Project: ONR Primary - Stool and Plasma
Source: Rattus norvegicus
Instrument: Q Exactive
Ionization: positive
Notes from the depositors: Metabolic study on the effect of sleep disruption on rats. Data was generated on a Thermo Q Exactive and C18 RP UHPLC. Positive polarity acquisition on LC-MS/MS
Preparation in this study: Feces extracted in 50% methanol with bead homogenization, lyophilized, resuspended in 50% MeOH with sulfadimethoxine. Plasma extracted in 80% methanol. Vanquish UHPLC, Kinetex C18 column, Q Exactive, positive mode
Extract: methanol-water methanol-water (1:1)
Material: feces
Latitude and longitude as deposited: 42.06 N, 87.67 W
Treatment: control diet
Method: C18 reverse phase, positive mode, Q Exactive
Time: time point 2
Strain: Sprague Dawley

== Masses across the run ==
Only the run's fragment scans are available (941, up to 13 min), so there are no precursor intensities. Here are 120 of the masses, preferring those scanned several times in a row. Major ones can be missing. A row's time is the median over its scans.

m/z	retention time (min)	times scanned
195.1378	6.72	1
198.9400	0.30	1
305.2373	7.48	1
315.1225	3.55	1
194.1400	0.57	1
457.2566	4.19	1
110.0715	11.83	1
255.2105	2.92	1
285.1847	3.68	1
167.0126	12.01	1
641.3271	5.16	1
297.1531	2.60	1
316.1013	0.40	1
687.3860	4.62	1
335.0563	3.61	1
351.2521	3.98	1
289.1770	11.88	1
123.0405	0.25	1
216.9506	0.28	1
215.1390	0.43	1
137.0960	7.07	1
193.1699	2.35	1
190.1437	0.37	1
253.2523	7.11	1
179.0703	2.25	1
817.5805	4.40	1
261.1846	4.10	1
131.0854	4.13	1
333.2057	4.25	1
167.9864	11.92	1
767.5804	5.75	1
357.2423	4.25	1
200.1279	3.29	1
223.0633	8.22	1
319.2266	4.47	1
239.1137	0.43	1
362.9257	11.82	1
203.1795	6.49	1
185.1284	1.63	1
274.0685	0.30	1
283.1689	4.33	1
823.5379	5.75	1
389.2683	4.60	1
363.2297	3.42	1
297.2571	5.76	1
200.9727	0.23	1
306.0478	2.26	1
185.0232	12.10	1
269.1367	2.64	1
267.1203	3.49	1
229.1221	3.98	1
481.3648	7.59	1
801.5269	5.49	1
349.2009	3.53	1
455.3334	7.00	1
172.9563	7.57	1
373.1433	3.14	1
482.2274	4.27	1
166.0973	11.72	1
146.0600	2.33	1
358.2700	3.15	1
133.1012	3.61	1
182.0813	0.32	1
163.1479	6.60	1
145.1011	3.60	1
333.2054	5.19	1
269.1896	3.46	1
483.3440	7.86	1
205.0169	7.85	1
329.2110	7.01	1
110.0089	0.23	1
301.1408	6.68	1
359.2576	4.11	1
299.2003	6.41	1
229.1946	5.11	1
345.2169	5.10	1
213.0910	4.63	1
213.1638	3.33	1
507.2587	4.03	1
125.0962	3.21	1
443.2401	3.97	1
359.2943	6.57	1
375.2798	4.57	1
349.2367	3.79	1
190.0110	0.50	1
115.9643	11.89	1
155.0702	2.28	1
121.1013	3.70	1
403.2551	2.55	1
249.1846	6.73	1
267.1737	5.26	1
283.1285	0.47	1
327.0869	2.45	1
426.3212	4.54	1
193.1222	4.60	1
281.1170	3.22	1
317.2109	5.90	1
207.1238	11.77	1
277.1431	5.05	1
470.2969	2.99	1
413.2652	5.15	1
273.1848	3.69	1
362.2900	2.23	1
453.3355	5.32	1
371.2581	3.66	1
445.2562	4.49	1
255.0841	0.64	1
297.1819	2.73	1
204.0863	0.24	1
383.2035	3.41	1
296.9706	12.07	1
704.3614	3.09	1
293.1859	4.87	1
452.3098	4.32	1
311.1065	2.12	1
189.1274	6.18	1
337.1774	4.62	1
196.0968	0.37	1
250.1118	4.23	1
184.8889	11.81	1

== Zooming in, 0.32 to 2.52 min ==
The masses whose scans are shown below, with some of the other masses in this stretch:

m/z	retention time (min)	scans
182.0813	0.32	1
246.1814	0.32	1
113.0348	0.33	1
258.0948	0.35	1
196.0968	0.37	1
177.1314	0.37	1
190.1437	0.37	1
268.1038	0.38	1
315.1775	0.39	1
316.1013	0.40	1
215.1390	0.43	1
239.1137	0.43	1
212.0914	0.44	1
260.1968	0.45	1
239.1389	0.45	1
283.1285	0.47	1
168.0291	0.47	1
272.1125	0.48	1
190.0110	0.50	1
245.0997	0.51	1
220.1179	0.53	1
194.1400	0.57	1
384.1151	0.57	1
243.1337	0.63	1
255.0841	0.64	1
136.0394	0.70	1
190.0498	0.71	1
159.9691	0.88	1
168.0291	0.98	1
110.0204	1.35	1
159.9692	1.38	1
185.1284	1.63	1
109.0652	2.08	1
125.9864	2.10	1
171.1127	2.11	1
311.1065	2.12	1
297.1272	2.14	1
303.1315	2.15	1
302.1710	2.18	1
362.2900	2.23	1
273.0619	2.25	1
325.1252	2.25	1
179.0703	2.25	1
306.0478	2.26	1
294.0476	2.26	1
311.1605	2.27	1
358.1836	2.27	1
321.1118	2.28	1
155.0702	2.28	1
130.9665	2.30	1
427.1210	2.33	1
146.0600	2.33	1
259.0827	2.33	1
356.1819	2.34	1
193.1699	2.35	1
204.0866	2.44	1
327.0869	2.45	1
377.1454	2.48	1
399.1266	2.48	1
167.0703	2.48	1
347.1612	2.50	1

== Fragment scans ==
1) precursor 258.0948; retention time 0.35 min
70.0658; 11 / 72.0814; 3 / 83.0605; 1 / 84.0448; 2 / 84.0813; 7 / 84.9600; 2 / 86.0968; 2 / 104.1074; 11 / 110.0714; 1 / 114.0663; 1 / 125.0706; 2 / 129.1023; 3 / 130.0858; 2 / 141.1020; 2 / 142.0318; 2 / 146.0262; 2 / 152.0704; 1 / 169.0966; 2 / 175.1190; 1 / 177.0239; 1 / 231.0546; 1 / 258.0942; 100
Composition C9H17NNaO6+; not identified further. Another ion of the same compound would help confirm this. Confidence 0.93.
Annotated peaks: 258.0942 C9H17NNaO6+ (precursor); 152.0704 C8H10NO2+; 130.0858 C6H12NO2+; 104.1074 C5H14NO+; 86.0968 C5H12N+; 84.0813 C5H10N+; 84.0448 C4H6NO+; 72.0814 C4H10N+; 70.0658 C4H8N+

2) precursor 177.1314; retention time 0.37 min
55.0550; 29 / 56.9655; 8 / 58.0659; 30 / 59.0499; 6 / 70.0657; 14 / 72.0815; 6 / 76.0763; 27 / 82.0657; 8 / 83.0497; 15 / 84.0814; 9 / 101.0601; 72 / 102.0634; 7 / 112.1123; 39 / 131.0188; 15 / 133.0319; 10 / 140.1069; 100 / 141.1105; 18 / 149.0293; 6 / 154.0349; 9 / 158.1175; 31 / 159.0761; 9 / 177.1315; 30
[M+H]+ of C8H17NO3; best candidate, uncertain: 5-(2-hydroxypropylamino)pentanoic acid, CC(O)CNCCCCC(=O)O. What was isolated is the M+1 isotope of that ion. Confidence 0.56.

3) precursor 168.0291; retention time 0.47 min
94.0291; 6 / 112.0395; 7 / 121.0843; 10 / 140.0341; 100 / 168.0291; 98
Composition C7H6NO4+; not identified further. Confidence 1.00. Class: Pyridines and derivatives.
Annotated peaks: 168.0291 C7H6NO4+ (precursor); 140.0341 C6H6NO3+ (loss of CO); 112.0395 C5H6NO2+ (loss of C2O2); 94.0291 C5H4NO+ (loss of C2H2O3)

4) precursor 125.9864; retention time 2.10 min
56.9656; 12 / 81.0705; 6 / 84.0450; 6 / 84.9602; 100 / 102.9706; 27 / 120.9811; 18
Probably not a sample metabolite as such: calcium adduct ion, CaC3H4NO2+. Confidence 0.65.

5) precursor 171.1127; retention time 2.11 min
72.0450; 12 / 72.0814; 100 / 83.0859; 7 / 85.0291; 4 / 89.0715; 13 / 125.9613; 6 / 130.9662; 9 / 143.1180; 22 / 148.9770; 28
Ion C8H15N2O2+, likely [M+H]+ of C8H14N2O2; structure open. Confidence 0.86. Class: Carboxylic acids and derivatives.
Possible structures for C8H14N2O2 [M+H]+ (probability): 2-methyl-5-propan-2-yl-2,5-dihydropyrazine-3,6-diol, CC1N=C(O)C(C(C)C)N=C1O 35%; something else 65%
Annotated peaks: 143.1180 C7H15N2O+ (loss of CO); 89.0715 C3H9N2O+ (loss of C5H6O); 85.0291 C4H5O2+ (loss of C4H10N2); 83.0859 C6H11+ (loss of C2H4N2O2); 72.0814 C4H10N+ (loss of C4H5NO2); 72.0450 C3H6NO+ (loss of C5H9NO)

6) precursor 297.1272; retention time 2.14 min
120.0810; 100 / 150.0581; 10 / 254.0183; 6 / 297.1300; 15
Likely H-Phe-Met-OH, CSCCC(NC(=O)C(N)Cc1ccccc1)C(=O)O or a close isomer (C14H20N2O3S, [M+H]+). Confidence 0.85. Class: Carboxylic acids and derivatives. A better scan would help confirm this.
Annotated peaks: 297.1300 C14H21N2O3S+ (precursor); 150.0581 C5H12NO2S+; 120.0810 C8H10N+

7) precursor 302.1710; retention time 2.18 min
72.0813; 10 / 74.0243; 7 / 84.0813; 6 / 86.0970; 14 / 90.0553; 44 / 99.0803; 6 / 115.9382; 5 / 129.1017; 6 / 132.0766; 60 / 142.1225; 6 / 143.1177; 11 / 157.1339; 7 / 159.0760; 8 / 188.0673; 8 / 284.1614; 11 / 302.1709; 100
Tentative composition C13H24N3O5+. The call may need more than this one scan. Confidence 0.81.
Possible structures for C13H23N3O5 [M+H]+ (probability): Pro-Val-Ser, CC(C)C(NC(=O)C1CCCN1)C(=O)NC(CO)C(=O)O 32%; something else 68%
Annotated peaks: 302.1709 C13H24N3O5+ (precursor); 284.1614 C13H22N3O4+ (loss of H2O); 188.0673 C6H10N3O4+; 159.0760 C6H11N2O3+; 157.1339 C8H17N2O+; 143.1177 C7H15N2O+; 142.1225 C8H16NO+; 132.0766 C4H10N3O2+; 129.1017 C6H13N2O+; 99.0803 C6H11O+; 90.0553 C3H8NO2+; 86.0970 C5H12N+; 84.0813 C5H10N+; 74.0243 C2H4NO2+; 72.0813 C4H10N+

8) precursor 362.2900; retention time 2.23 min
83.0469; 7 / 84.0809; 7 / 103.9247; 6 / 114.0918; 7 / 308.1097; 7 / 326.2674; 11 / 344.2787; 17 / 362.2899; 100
Composition C19H40NO5+; not identified further. Confidence 0.98.
Annotated peaks: 362.2899 C19H40NO5+ (precursor); 344.2787 C19H38NO4+ (loss of H2O); 114.0918 C6H12NO+; 84.0809 C5H10N+

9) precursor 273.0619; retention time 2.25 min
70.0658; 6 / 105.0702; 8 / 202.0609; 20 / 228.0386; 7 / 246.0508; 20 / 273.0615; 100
Tentative composition C12H9N4O4+. A better scan would help confirm this. Confidence 0.76.
Possible structures for C12H8N4O4 [M+H]+ (probability): 10-methyl-2,4-dioxobenzo[g]pteridine-7-carboxylic acid, Cn1c2nc(=O)[nH]c(=O)c-2nc2cc(C(=O)O)ccc21 7%; 8-methyl-2,4-dioxo-1H-benzo[g]pteridine-7-carboxylic acid, Cc1cc2nc3[nH]c(=O)[nH]c(=O)c3nc2cc1C(=O)O 4%; 7-methyl-2,4-dioxo-1H-benzo[g]pteridine-8-carboxylic acid, Cc1cc2nc3c(=O)[nH]c(=O)[nH]c3nc2cc1C(=O)O 3%; something else 86%
Annotated peaks: 273.0615 C12H9N4O4+ (precursor); 246.0508 C11H8N3O4+ (loss of HCN); 202.0609 C10H8N3O2+ (loss of C2HNO2)

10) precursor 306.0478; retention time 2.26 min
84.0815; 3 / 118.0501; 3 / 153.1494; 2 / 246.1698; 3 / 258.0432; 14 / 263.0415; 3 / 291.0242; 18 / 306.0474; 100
Precursor loses HNCO to 263.0415. Small ions: 118.0501 C4H8NO3+. No formula scored well. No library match.

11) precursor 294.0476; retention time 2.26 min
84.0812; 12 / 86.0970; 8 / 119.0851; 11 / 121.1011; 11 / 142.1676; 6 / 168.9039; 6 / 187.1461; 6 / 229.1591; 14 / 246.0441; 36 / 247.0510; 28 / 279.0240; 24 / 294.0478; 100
Precursor loses CH4S to 246.0441. Small ions: 86.0970 C5H12N+, 84.0812 C5H10N+. No formula scored well. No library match.

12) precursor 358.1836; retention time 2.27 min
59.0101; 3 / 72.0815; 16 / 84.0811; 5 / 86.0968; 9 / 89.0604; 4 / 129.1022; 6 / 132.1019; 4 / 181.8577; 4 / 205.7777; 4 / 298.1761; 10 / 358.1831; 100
Small ions: 132.1019 C6H14NO2+, 129.1022 C6H13N2O+, 86.0968 C5H12N+, 84.0811 C5H10N+. No formula scored well. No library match.

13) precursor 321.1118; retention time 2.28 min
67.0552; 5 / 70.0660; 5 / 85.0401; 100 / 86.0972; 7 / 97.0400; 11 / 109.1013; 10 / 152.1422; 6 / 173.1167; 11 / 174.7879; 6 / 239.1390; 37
Small ions: 109.1013 C8H13+, 97.0400 C4H5N2O+, 85.0401 C3H5N2O+. Formula candidates: C12H21N2O6S+, score 0.12. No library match.

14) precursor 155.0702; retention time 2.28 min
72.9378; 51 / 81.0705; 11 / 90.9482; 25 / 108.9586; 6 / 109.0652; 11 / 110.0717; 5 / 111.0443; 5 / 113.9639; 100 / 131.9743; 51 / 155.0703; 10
Composition C8H11O3+; not identified further. Some main peaks are unassigned, so the spectrum may be mixed.

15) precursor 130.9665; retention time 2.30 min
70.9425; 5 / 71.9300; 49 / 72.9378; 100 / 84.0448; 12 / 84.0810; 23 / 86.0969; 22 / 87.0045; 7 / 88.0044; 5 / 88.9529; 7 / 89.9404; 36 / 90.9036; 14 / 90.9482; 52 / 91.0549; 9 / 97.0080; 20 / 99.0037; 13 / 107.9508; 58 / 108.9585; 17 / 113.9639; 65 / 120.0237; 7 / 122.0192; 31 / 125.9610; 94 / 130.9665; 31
Reads as inorganic or metal-containing ion. Confidence 0.80.

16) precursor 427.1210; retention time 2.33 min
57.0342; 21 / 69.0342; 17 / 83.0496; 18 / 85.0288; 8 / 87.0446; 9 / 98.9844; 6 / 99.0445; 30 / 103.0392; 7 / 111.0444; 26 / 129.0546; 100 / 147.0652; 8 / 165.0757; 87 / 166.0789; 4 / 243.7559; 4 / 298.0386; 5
Formula candidates: C17H24NaO11+, score 0.57. If right, neutral C17H24O11, [M+Na]+. Under C17H24NaO11+: fragment formulas: 165.0757 C6H13O5+, 147.0652 C6H11O4+, 129.0546 C6H9O3+, 111.0444 C6H7O2+, 103.0392 C4H7O3+, 99.0445 C5H7O2+, 87.0446 C4H7O2+, 85.0288 C4H5O2+, 83.0496 C5H7O+, 69.0342 C4H5O+, 57.0342 C3H5O+. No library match.

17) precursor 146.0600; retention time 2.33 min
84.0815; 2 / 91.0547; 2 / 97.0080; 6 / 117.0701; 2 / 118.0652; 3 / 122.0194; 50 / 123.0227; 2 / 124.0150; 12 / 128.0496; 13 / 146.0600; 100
Composition C9H8NO+; not identified further.

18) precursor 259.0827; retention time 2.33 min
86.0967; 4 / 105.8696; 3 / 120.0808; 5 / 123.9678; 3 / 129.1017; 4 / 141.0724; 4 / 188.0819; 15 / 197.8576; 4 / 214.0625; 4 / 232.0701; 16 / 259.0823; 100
Composition C12H11N4O3+; not identified further. A better scan would help confirm this.

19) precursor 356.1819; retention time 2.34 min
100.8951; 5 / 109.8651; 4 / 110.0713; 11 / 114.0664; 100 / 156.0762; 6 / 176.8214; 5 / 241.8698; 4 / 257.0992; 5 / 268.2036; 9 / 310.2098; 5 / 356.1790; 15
Small ions: 114.0664 C4H8N3O+, 110.0713 C5H8N3+. No formula scored well. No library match.

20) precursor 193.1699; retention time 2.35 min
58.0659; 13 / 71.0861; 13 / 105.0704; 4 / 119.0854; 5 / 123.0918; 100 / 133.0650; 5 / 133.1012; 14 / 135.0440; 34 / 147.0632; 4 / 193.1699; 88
Tentative composition C12H21N2+. Confidence 0.88.
Annotated peaks: 193.1699 C12H21N2+ (precursor); 133.1012 C10H13+ (loss of C2H8N2); 123.0918 C7H11N2+ (loss of C5H10); 119.0854 C9H11+ (loss of C3H10N2); 105.0704 C8H9+ (loss of C4H12N2); 71.0861 C5H11+; 58.0659 C3H8N+

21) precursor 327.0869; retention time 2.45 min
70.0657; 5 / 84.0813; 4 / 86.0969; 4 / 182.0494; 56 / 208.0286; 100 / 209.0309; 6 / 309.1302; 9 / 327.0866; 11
[M+H]+ of C11H14N6O4S; best candidate, uncertain: CSc1nc(NC(=O)NC(C(=O)O)C(C)O)c2[nH]cnc2n1. Confidence 0.56.
Possible structures for C11H14N6O4S [M+H]+ (probability): CSc1nc(NC(=O)NC(C(=O)O)C(C)O)c2[nH]cnc2n1 56%; something else 44%
Annotated peaks: 327.0866 C11H15N6O4S+ (precursor); 208.0286 C7H6N5OS+; 182.0494 C6H8N5S+; 86.0969 C5H12N+; 84.0813 C5H10N+; 70.0657 C4H8N+

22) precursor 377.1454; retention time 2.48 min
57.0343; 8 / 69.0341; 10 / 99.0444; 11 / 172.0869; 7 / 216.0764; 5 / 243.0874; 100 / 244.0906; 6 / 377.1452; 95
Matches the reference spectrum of Riboflavin. Formula C17H20N4O6, ion [M+H]+, structure Cc1cc2nc3c(=O)[nH]c(=O)nc-3n(CC(O)C(O)C(O)CO)c2cc1C. Belongs to Pteridines and derivatives.
Annotated peaks: 377.1452 C17H21N4O6+ (precursor); 216.0764 C11H10N3O2+; 172.0869 C10H10N3+; 99.0444 C5H7O2+; 69.0341 C4H5O+; 57.0343 C3H5O+

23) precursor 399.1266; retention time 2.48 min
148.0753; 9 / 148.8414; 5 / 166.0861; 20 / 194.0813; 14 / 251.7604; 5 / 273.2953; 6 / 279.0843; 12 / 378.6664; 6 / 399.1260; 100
Appears at about the same time as scan 22, and together they fit one molecule, C17H20N4O6, as [M+H]+ there and [M+Na]+ here. [M+Na]+ of C17H20N4O6, probably Riboflavin, Cc1cc2nc3c(=O)[nH]c(=O)nc-3n(CC(O)C(O)C(O)CO)c2cc1C. Confidence 0.81.
Possible structures for C17H20N4O6 [M+Na]+ (probability): Riboflavin, Cc1cc2nc3c(=O)[nH]c(=O)nc-3n(CC(O)C(O)C(O)CO)c2cc1C 81%; something else 19%
Annotated peaks: 399.1260 C17H20N4NaO6+ (precursor); 279.0843 C12H16NaO6+; 194.0813 C10H12NO3+; 166.0861 C9H12NO2+; 148.0753 C9H10NO+

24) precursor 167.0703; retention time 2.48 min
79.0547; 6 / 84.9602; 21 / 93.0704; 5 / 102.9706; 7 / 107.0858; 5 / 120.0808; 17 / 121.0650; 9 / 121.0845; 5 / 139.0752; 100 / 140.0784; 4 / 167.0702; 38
Precursor loses CO to 139.0752. Formula candidates: C9H11O3+, score 0.90. If right, neutral C9H10O3, [M+H]+. Under C9H11O3+: fragments: 139.0752 C8H11O2+, 121.0650 C8H9O+, 93.0704 C7H9+, 79.0547 C6H7+. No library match.

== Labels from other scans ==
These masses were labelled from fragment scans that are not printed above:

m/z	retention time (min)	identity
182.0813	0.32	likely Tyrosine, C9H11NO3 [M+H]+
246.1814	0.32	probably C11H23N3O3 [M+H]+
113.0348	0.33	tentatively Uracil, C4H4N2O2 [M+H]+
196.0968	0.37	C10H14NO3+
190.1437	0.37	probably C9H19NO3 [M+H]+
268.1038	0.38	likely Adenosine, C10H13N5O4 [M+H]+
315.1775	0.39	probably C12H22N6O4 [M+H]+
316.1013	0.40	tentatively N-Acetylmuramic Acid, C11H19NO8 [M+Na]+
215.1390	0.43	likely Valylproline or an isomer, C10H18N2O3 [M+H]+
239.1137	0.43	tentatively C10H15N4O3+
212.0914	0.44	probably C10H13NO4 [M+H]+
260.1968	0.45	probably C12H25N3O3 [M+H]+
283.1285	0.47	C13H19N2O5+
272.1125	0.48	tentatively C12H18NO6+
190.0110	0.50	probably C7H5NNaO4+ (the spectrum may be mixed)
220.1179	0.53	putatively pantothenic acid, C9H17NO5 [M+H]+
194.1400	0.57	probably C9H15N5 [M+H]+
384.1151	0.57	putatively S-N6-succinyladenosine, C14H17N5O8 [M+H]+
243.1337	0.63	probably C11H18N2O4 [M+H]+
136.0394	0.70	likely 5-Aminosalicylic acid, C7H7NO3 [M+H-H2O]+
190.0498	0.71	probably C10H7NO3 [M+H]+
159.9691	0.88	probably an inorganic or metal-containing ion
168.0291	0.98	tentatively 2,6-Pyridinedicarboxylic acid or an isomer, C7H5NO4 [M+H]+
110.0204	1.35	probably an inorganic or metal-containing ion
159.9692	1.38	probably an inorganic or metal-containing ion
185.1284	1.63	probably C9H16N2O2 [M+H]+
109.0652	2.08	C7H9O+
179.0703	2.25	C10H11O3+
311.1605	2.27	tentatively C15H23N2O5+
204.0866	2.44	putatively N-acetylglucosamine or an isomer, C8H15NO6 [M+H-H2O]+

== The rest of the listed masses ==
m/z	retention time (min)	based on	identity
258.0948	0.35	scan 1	probably C9H17NNaO6+
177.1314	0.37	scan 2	perhaps an isotope peak of C8H18NO3+
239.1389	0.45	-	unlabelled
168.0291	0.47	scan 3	C7H6NO4+
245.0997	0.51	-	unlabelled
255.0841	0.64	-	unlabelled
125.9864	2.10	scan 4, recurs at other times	probably a calcium adduct ion (perhaps background, or a peak's tail)
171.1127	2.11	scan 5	probably C8H14N2O2 [M+H]+
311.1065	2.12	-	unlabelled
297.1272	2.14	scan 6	likely H-Phe-Met-OH or an isomer, C14H20N2O3S [M+H]+
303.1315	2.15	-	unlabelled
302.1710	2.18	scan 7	tentatively C13H24N3O5+
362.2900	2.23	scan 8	C19H40NO5+
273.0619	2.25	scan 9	tentatively C12H9N4O4+
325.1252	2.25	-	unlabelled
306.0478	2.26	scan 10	unlabelled
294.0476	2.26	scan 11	unlabelled
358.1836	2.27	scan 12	unlabelled
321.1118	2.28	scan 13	unlabelled
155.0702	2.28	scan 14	probably C8H11O3+ (the spectrum may be mixed)
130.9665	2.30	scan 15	probably an inorganic or metal-containing ion
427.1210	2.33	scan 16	unlabelled
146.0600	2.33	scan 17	probably C9H8NO+
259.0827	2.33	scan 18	probably C12H11N4O3+
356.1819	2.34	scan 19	unlabelled
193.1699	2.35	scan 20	tentatively C12H21N2+
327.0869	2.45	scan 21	tentatively CSc1nc(NC(=O)NC(C(=O)O)C(C)O)c2[nH]cnc2n1, C11H14N6O4S [M+H]+
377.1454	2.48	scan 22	putatively Riboflavin, C17H20N4O6 [M+H]+
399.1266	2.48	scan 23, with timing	probably [M+Na]+ of the molecule that gives 377.1454 (putatively Riboflavin)
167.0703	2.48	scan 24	unlabelled
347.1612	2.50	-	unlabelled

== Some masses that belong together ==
- At 2.48 min, 2 masses probably come from one molecule, putatively Riboflavin (C17H20N4O6): 377.1454 [M+H]+ and 399.1266 [M+Na]+.